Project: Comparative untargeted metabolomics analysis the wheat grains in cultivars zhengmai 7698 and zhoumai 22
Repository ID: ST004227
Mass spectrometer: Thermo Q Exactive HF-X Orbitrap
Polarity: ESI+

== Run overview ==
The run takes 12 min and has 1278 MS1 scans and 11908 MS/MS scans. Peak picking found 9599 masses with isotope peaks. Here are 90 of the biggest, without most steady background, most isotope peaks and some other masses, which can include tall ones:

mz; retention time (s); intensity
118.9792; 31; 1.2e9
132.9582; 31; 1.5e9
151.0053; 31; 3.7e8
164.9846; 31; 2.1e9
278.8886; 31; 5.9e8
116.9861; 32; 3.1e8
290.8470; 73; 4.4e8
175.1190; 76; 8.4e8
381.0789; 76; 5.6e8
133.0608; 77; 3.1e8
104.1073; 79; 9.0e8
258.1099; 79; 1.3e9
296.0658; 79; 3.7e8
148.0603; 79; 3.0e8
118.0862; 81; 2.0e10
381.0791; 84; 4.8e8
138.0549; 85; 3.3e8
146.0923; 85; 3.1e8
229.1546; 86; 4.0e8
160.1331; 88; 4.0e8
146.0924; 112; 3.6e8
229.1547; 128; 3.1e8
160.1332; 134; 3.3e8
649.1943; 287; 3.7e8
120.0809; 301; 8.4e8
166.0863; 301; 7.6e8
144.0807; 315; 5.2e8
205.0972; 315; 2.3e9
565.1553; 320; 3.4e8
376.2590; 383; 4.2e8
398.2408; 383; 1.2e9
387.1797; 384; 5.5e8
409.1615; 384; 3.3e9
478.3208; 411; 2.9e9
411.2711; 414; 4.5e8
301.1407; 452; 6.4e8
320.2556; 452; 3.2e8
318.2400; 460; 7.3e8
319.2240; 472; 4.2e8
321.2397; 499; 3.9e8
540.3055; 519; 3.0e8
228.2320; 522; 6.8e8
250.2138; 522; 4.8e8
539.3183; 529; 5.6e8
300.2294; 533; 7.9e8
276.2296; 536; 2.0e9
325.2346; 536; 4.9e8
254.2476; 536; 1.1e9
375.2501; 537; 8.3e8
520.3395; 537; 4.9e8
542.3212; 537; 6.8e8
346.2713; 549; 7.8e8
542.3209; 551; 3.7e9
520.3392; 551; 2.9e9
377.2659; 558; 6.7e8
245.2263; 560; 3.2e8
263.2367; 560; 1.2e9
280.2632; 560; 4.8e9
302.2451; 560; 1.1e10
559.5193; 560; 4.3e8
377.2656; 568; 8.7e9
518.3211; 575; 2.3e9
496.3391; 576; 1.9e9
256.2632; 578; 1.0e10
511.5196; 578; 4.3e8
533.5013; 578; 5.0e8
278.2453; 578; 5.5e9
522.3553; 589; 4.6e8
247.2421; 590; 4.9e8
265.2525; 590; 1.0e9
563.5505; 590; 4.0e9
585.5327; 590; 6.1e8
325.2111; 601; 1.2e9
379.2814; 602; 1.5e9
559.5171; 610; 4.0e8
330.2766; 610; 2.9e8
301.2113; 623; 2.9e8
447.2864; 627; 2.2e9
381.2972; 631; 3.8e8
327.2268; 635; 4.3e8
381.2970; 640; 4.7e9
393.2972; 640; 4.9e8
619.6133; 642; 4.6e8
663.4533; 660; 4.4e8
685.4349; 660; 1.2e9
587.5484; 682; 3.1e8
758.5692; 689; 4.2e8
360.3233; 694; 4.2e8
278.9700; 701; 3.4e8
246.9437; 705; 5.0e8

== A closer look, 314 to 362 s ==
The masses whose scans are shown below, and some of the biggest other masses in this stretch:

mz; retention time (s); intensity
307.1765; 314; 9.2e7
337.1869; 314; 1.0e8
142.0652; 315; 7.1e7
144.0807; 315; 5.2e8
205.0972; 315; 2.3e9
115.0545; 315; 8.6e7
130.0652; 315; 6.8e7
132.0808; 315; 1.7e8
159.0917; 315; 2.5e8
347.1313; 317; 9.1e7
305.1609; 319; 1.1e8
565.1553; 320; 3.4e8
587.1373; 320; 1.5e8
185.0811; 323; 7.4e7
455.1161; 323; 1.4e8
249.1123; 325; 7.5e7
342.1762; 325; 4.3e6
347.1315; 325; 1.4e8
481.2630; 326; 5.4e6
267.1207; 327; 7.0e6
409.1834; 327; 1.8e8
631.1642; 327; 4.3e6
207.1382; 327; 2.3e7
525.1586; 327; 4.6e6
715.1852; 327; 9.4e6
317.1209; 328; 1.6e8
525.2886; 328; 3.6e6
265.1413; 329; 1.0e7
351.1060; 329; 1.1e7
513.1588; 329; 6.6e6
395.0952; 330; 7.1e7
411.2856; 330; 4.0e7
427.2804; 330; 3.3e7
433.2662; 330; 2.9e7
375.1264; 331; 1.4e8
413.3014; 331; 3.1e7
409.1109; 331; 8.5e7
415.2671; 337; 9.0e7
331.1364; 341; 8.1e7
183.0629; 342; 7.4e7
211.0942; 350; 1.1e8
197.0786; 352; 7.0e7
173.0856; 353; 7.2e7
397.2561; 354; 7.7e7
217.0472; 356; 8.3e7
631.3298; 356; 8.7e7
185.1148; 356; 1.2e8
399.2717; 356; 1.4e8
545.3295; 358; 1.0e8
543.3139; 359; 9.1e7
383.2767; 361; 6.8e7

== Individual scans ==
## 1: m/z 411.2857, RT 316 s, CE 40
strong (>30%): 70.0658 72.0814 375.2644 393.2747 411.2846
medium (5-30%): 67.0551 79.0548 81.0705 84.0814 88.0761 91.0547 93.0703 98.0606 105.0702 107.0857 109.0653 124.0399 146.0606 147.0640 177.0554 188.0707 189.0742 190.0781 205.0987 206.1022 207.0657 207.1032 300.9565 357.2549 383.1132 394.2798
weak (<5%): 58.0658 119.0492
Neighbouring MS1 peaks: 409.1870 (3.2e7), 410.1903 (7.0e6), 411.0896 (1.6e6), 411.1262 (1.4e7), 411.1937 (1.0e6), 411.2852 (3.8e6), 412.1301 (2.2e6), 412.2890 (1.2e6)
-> Ion C22H39N2O5+, likely [M+H]+ of C22H38N2O5; structure open. (p = 0.80) The spectrum may be mixed.
Assigned peaks:
  58.0658 C3H8N+
  67.0551 C5H7+
  70.0658 C4H8N+
  72.0814 C4H10N+
  79.0548 C6H7+
  81.0705 C6H9+
  84.0814 C5H10N+
  88.0761 C4H10NO+
  91.0547 C7H7+
  93.0703 C7H9+
  98.0606 C5H8NO+
  105.0702 C8H9+
  107.0857 C8H11+
  109.0653 C7H9O+
  119.0492 C8H7O+
  124.0399 C6H6NO2+
  146.0606 C9H8NO+
  177.0554 C10H9O3+
  188.0707 C11H10NO2+
  190.0781 C15H10+•
  205.0987 C11H13N2O2+
  206.1022 C8H16NO5+
  207.0657 C11H11O4+
  357.2549 C22H33N2O2+ (loss of 3 H2O)
  375.2644 C22H35N2O3+ (loss of 2 H2O)
  393.2747 C22H37N2O4+ (loss of H2O)
  411.2846 precursor

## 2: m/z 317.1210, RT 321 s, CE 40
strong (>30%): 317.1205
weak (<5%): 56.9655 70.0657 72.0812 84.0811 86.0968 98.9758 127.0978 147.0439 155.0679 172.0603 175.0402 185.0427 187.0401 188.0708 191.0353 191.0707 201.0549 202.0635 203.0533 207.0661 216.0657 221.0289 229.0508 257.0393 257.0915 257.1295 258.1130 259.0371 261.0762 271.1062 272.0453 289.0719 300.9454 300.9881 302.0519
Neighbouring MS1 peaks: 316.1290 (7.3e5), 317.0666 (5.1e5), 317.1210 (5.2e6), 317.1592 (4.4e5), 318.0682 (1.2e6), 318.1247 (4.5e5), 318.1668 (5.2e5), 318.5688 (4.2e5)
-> Mass differences fit C6H10O5 to 155.0679. By mass alone: 127.0978 C5H11N4+, 86.0968 C5H12N+, 84.0811 C5H10N+, 72.0812 C4H10N+, 70.0657 C4H8N+. Possible markers: 86.0968 (leucine or isoleucine immonium), 84.0811 (lysine or pipecolate immonium), 70.0657 (proline immonium).

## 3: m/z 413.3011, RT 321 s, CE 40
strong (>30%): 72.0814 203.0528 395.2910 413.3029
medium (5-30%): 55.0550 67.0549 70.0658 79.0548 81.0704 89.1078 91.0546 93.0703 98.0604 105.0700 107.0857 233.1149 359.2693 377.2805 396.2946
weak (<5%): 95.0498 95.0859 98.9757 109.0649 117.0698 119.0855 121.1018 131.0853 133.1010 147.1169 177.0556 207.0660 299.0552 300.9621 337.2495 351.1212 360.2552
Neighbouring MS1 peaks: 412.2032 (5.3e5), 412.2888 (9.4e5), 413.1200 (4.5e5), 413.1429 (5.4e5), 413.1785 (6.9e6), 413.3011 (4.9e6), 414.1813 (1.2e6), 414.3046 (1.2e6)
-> Ion C22H41N2O5+, likely [M+H]+ of C22H40N2O5; structure open. A better scan would help confirm this. (p = 0.87) The spectrum may be mixed.
Chance of each structure for C22H40N2O5 [M+H]+:
  CCCCCC(O)C=CC1OC(O)CC(O)C1CC=CCC(=O)NCCCCN (in silico) (12%)
  none of these (88%)
Assigned peaks:
  55.0550 C4H7+
  67.0549 C5H7+
  70.0658 C4H8N+
  72.0814 C4H10N+
  79.0548 C6H7+
  81.0704 C6H9+
  89.1078 C4H13N2+
  91.0546 C7H7+
  93.0703 C7H9+
  95.0498 C6H7O+
  95.0859 C7H11+
  98.0604 C5H8NO+
  105.0700 C8H9+
  107.0857 C8H11+
  109.0649 C7H9O+
  117.0698 C9H9+
  119.0855 C9H11+
  121.1018 C9H13+
  131.0853 C10H11+
  133.1010 C10H13+
  147.1169 C11H15+
  177.0556 C10H9O3+
  207.0660 C11H11O4+
  337.2495 C19H33N2O3+ (loss of C3H8O2)
  359.2693 C22H35N2O2+ (loss of 3 H2O)
  360.2552 C22H34NO3+ (loss of 2 H2O + NH3)
  377.2805 C22H37N2O3+ (loss of 2 H2O)
  395.2910 C22H39N2O4+ (loss of H2O)
  413.3029 precursor

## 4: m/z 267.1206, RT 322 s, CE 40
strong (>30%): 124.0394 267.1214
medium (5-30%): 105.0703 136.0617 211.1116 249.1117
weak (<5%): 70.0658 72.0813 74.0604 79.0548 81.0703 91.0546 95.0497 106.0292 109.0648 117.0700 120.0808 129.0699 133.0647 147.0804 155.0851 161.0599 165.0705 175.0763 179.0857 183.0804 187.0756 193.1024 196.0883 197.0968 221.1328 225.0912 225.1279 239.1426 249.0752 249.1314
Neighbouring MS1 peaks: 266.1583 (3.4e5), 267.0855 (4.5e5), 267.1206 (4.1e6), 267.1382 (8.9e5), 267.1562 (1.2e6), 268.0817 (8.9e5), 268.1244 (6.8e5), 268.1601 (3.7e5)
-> Best ion formula, uncertain: C12H20NaO5+. This spectrum alone may not be enough to confirm it.

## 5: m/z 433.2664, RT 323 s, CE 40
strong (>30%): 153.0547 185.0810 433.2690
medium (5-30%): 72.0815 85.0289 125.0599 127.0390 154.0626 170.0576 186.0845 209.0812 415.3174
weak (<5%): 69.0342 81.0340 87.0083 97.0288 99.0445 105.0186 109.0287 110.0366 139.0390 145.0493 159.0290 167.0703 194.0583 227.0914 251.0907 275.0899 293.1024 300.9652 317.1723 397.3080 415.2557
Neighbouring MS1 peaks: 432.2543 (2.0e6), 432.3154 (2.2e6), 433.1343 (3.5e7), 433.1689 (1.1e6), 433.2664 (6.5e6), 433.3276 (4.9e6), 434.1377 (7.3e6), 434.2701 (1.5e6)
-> Comes out with scan 1, and the two masses fit one molecule, C22H38N2O5, as [M+H]+ there and [M+Na]+ here. That would make the ion C22H38N2NaO5+.
Assigned peaks:
  72.0815 C4H10N+
  85.0289 C4H5O2+
  109.0287 C6H5O2+
  125.0599 C7H9O2+
  127.0390 C6H7O3+
  153.0547 C8H9O3+
  154.0626 C9H9NNa+
  170.0576 C9H9NNaO+
  185.0810 C9H13O4+
  209.0812 C11H13O4+
  227.0914 C11H15O5+
  433.2690 precursor

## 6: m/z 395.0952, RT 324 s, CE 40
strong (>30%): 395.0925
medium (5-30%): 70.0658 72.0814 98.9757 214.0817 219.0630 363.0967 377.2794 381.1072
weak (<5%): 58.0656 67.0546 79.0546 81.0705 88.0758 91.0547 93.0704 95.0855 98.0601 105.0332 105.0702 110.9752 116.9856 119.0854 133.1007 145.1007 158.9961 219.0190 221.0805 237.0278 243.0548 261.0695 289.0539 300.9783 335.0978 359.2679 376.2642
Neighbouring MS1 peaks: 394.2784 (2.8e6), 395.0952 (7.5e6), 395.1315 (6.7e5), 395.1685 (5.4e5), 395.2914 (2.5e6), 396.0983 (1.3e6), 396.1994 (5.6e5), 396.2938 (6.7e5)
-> Mass differences fit C6H8O6 to 219.0630. By mass alone: 119.0854 C9H11+, 105.0702 C8H9+, 98.0601 C5H8NO+, 95.0855 C7H11+, 93.0704 C7H9+, 91.0547 C7H7+, 88.0758 C4H10NO+, 81.0705 C6H9+, 79.0546 C6H7+, 72.0814 C4H10N+, 70.0658 C4H8N+, 67.0546 C5H7+, 58.0656 C3H8N+. Possible markers: 91.0547 (benzyl or tropylium), 70.0658 (proline immonium).

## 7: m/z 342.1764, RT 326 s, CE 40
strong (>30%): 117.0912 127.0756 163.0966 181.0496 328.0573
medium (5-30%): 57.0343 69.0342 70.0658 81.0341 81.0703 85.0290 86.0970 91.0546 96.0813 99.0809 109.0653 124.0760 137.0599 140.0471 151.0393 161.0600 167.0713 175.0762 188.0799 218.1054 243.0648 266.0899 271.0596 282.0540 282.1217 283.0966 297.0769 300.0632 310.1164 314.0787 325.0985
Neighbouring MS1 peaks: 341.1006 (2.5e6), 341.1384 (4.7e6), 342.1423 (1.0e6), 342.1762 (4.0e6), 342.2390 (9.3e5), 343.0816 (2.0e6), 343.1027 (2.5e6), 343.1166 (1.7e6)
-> Ion C13H28NO9+, likely [M+NH4]+ of C13H24O9; structure open. Another ion of the same compound would help confirm this. (p = 0.89).
Assigned peaks:
  57.0343 C3H5O+
  69.0342 C4H5O+
  81.0341 C5H5O+
  81.0703 C6H9+
  85.0290 C4H5O2+
  91.0546 C7H7+
  99.0809 C6H11O+
  109.0653 C7H9O+
  117.0912 C6H13O2+
  127.0756 C7H11O2+
  137.0599 C8H9O2+
  140.0471 C7H8O3+•
  151.0393 C8H7O3+
  161.0600 C10H9O2+
  163.0966 C7H15O4+
  167.0713 C9H11O3+
  175.0762 C11H11O2+
  181.0496 C9H9O4+

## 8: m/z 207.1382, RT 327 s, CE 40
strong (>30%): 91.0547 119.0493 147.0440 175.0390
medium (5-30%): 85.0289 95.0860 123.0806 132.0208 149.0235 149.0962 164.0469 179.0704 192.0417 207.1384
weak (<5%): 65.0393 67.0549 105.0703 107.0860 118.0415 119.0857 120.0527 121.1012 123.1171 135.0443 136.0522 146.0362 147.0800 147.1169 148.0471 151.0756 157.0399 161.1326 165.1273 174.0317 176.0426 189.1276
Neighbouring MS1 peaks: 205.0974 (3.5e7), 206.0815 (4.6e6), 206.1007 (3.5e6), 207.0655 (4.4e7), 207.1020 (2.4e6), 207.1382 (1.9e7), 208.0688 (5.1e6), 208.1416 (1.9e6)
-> Best ion formula, uncertain: C13H19O2+. A better scan would help confirm this. The spectrum may be mixed.

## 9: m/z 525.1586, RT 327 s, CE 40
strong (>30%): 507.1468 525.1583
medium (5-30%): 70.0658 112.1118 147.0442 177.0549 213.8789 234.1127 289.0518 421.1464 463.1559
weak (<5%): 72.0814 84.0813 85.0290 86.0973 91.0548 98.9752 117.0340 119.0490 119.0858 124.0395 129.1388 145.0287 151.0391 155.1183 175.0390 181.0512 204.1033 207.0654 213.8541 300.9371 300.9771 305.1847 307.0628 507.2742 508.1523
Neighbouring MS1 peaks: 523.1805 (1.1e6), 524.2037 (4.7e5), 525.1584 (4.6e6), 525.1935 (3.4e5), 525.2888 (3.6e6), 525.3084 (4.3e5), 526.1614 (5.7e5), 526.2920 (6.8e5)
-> By mass alone: 155.1183 C8H15N2O+, 129.1388 C7H17N2+, 124.0395 C6H6NO2+, 112.1118 C7H14N+, 91.0548 C7H7+, 84.0813 C5H10N+, 72.0814 C4H10N+, 70.0658 C4H8N+. Possible markers: 70.0658 (proline immonium).

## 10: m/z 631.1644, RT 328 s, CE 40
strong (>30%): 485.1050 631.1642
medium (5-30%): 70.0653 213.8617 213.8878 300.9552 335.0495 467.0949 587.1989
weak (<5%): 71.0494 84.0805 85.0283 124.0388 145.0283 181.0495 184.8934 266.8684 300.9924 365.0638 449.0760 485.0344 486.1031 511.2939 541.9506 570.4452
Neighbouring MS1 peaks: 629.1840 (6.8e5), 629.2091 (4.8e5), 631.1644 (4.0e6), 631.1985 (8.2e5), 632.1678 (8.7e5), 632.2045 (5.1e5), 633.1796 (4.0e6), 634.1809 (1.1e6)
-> By mass alone: 85.0283 C4H5O2+, 84.0805 C5H10N+, 71.0494 C4H7O+, 70.0653 C4H8N+. Possible markers: 70.0653 (proline immonium).

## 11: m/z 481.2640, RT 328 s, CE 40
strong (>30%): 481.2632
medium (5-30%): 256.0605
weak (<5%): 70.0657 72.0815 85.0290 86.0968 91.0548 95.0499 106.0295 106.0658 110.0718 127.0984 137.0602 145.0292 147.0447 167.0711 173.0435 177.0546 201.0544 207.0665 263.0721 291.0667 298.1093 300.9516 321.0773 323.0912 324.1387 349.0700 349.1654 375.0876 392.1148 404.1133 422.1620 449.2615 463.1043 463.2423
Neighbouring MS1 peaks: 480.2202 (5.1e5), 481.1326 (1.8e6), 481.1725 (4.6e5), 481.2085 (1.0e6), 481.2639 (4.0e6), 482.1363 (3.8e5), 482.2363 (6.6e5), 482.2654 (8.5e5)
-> By mass alone: 167.0711 C9H11O3+, 137.0602 C8H9O2+, 127.0984 C5H11N4+, 110.0718 C5H8N3+, 106.0658 C7H8N+, 95.0499 C6H7O+, 91.0548 C7H7+, 86.0968 C5H12N+, 85.0290 C4H5O2+, 72.0815 C4H10N+, 70.0657 C4H8N+. Possible markers: 70.0657 (proline immonium).

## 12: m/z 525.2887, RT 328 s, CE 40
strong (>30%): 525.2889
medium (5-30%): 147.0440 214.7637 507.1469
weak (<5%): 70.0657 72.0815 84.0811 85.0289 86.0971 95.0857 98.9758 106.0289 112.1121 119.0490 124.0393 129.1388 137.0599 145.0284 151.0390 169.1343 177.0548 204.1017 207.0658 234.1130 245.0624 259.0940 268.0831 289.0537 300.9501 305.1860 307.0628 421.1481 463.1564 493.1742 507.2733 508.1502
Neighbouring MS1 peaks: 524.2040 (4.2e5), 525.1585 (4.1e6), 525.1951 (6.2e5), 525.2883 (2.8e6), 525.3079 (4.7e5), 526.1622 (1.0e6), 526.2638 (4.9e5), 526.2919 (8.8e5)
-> By mass alone: 129.1388 C7H17N2+, 112.1121 C7H14N+, 84.0811 C5H10N+, 72.0815 C4H10N+, 70.0657 C4H8N+. Possible markers: 70.0657 (proline immonium). The spectrum may be mixed.

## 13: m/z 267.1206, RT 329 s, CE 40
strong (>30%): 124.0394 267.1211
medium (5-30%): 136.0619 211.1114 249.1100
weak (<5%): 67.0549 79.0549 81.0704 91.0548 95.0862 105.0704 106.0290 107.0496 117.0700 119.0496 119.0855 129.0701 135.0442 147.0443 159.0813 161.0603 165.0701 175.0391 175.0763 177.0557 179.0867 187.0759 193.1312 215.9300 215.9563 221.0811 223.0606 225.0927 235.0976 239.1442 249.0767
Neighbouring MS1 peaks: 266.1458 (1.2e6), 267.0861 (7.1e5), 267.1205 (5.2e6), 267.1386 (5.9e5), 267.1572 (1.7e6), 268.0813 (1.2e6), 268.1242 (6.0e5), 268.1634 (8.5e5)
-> Tentative formulas, best first: C10H15N6O3+, score 0.56. The first would be C10H14N6O3 as [M+H]+. If C10H15N6O3+: fragment formulas: 249.1100 C10H13N6O2+, 136.0619 C5H6N5+, 124.0394 C6H6NO2+, 106.0290 C6H4NO+, 81.0704 C6H9+, 79.0549 C6H7+, 67.0549 C5H7+. Mass differences fit H2O to 249.1100.

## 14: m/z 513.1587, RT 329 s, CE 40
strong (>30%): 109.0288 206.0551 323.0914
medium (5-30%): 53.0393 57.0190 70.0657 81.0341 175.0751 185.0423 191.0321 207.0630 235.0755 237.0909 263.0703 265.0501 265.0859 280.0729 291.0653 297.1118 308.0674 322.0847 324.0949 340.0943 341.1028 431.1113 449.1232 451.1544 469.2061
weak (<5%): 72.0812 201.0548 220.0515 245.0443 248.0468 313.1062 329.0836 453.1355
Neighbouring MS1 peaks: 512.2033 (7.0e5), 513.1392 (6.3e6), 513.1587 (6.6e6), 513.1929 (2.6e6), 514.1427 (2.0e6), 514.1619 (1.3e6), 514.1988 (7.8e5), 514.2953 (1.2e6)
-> By mass alone: 109.0288 C6H5O2+, 81.0341 C5H5O+, 70.0657 C4H8N+, 53.0393 C4H5+. The spectrum may be mixed.

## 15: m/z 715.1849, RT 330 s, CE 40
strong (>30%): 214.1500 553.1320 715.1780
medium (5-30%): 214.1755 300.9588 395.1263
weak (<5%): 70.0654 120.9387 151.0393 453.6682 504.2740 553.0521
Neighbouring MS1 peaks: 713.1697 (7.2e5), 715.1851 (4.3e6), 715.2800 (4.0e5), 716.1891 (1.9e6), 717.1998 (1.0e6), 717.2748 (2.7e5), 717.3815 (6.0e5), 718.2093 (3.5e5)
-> Mass differences fit C6H10O5 to 553.1320. By mass alone: 70.0654 C4H8N+.

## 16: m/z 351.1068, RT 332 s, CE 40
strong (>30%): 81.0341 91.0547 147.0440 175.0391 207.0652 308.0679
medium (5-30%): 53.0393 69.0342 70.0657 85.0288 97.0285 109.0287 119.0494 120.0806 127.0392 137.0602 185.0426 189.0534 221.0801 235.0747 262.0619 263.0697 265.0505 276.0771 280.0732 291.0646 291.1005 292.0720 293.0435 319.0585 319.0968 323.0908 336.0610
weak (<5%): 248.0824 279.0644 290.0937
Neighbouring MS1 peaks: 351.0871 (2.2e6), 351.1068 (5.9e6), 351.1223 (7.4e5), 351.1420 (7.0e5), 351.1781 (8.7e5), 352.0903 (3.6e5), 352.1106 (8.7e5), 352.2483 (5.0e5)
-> Mass differences fit C6H10O5 to 189.0534. By mass alone: 137.0602 C8H9O2+, 127.0392 C6H7O3+, 120.0806 C8H10N+, 109.0287 C6H5O2+, 97.0285 C5H5O2+, 91.0547 C7H7+, 85.0288 C4H5O2+, 81.0341 C5H5O+, 70.0657 C4H8N+, 69.0342 C4H5O+, 53.0393 C4H5+. Possible markers: 91.0547 (benzyl or tropylium).

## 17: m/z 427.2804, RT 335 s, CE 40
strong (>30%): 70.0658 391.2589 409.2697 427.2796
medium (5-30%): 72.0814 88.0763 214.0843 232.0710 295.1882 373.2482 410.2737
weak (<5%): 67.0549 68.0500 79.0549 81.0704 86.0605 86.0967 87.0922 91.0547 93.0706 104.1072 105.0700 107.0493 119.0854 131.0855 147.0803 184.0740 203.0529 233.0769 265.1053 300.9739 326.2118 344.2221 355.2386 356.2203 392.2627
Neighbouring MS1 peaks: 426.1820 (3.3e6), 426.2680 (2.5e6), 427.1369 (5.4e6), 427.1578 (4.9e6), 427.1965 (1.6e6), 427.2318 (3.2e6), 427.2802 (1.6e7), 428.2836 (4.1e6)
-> Ion formula C22H39N2O6+; adduct and structure open. (p = 0.99).
Assigned peaks:
  67.0549 C5H7+
  68.0500 C4H6N+
  70.0658 C4H8N+
  72.0814 C4H10N+
  79.0549 C6H7+
  81.0704 C6H9+
  86.0605 C4H8NO+
  86.0967 C5H12N+
  87.0922 C4H11N2+
  88.0763 C4H10NO+
  91.0547 C7H7+
  93.0706 C7H9+
  104.1072 C5H14NO+
  105.0700 C8H9+
  107.0493 C7H7O+
  119.0854 C9H11+
  131.0855 C10H11+
  147.0803 C10H11O+
  214.0843 C10H14O5+•
  295.1882 C12H27N2O6+
  326.2118 C21H28NO2+
  344.2221 C21H30NO3+
  355.2386 C22H31N2O2+
  391.2589 C22H35N2O4+ (loss of 2 H2O)
  409.2697 C22H37N2O5+ (loss of H2O)
  427.2796 precursor

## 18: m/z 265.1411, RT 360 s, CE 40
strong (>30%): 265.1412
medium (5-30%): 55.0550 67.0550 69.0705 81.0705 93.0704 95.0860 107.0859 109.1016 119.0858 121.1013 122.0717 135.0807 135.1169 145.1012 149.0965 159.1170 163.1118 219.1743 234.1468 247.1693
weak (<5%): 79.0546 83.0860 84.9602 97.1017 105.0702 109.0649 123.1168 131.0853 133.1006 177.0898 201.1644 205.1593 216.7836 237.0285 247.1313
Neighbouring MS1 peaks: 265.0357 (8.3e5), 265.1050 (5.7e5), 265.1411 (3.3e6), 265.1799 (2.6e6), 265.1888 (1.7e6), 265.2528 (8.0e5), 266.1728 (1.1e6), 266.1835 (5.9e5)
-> Ion C13H22NaO4+, likely [M+Na]+ of C13H22O4; structure open. A better scan would help confirm this. (p = 0.77) The spectrum may be mixed.
Assigned peaks:
  55.0550 C4H7+
  67.0550 C5H7+
  69.0705 C5H9+
  79.0546 C6H7+
  81.0705 C6H9+
  83.0860 C6H11+
  93.0704 C7H9+
  95.0860 C7H11+
  97.1017 C7H13+
  105.0702 C8H9+
  107.0859 C8H11+
  109.0649 C7H9O+
  109.1016 C8H13+
  119.0858 C9H11+
  121.1013 C9H13+
  123.1168 C9H15+
  131.0853 C10H11+
  133.1006 C10H13+
  135.0807 C9H11O+
  135.1169 C10H15+
  145.1012 C11H13+
  149.0965 C10H13O+
  159.1170 C12H15+
  163.1118 C11H15O+
  177.0898 C9H14NaO2+ (loss of C4H8O2)
  247.1313 C13H20NaO3+ (loss of H2O)
  265.1412 precursor

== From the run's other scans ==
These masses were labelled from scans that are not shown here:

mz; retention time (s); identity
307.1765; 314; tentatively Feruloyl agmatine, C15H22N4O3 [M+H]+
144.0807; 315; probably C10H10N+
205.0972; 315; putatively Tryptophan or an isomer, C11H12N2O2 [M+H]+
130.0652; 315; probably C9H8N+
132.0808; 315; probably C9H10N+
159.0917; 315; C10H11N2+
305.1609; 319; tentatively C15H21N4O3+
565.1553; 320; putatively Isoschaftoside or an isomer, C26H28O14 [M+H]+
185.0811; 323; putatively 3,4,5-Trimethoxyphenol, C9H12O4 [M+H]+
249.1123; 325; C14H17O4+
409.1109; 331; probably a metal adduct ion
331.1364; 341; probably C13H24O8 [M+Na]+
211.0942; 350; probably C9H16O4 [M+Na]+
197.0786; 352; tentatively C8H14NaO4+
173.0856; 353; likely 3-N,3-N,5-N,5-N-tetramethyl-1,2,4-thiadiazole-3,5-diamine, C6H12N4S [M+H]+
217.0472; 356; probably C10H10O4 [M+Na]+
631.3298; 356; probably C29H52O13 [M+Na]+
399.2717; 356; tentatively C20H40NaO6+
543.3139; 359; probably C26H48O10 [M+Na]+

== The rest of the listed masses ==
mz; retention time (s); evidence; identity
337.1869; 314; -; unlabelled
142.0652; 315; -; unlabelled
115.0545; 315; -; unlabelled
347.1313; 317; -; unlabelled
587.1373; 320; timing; probably [M+Na]+ of the molecule that gives 565.1553 (putatively Isoschaftoside or an isomer)
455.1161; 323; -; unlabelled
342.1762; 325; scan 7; probably C13H24O9 [M+NH4]+
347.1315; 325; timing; probably [M+Na]+ of the molecule that gives 342.1762 (C13H24O9)
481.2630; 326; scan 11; unlabelled
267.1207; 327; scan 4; tentatively C12H20NaO5+
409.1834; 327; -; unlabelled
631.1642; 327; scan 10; unlabelled
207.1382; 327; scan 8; tentatively C13H19O2+ (the spectrum may be mixed)
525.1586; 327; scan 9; unlabelled
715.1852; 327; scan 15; unlabelled
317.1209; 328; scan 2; unlabelled
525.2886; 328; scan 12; unlabelled
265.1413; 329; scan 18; probably C13H22O4 [M+Na]+ (the spectrum may be mixed)
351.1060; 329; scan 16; unlabelled
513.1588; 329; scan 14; unlabelled
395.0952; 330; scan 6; unlabelled
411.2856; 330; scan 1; probably C22H38N2O5 [M+H]+ (the spectrum may be mixed)
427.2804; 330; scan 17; C22H39N2O6+
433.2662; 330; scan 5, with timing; probably [M+Na]+ of the molecule that gives 411.2856 (C22H38N2O5)
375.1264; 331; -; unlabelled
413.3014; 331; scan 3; probably C22H40N2O5 [M+H]+ (the spectrum may be mixed)
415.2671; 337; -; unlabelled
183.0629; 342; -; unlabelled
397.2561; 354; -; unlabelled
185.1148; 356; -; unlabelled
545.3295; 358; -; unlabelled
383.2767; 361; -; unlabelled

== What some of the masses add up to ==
- At 320 s, 2 masses probably come from one molecule, putatively Isoschaftoside or an isomer (C26H28O14): 565.1553 [M+H]+ and 587.1373 [M+Na]+.
- At 325 s, 2 masses probably come from one molecule, C13H24O9: 342.1762 [M+NH4]+ and 347.1315 [M+Na]+.
- At 330 s, 2 masses probably come from one molecule, C22H38N2O5: 411.2856 [M+H]+ and 433.2662 [M+Na]+.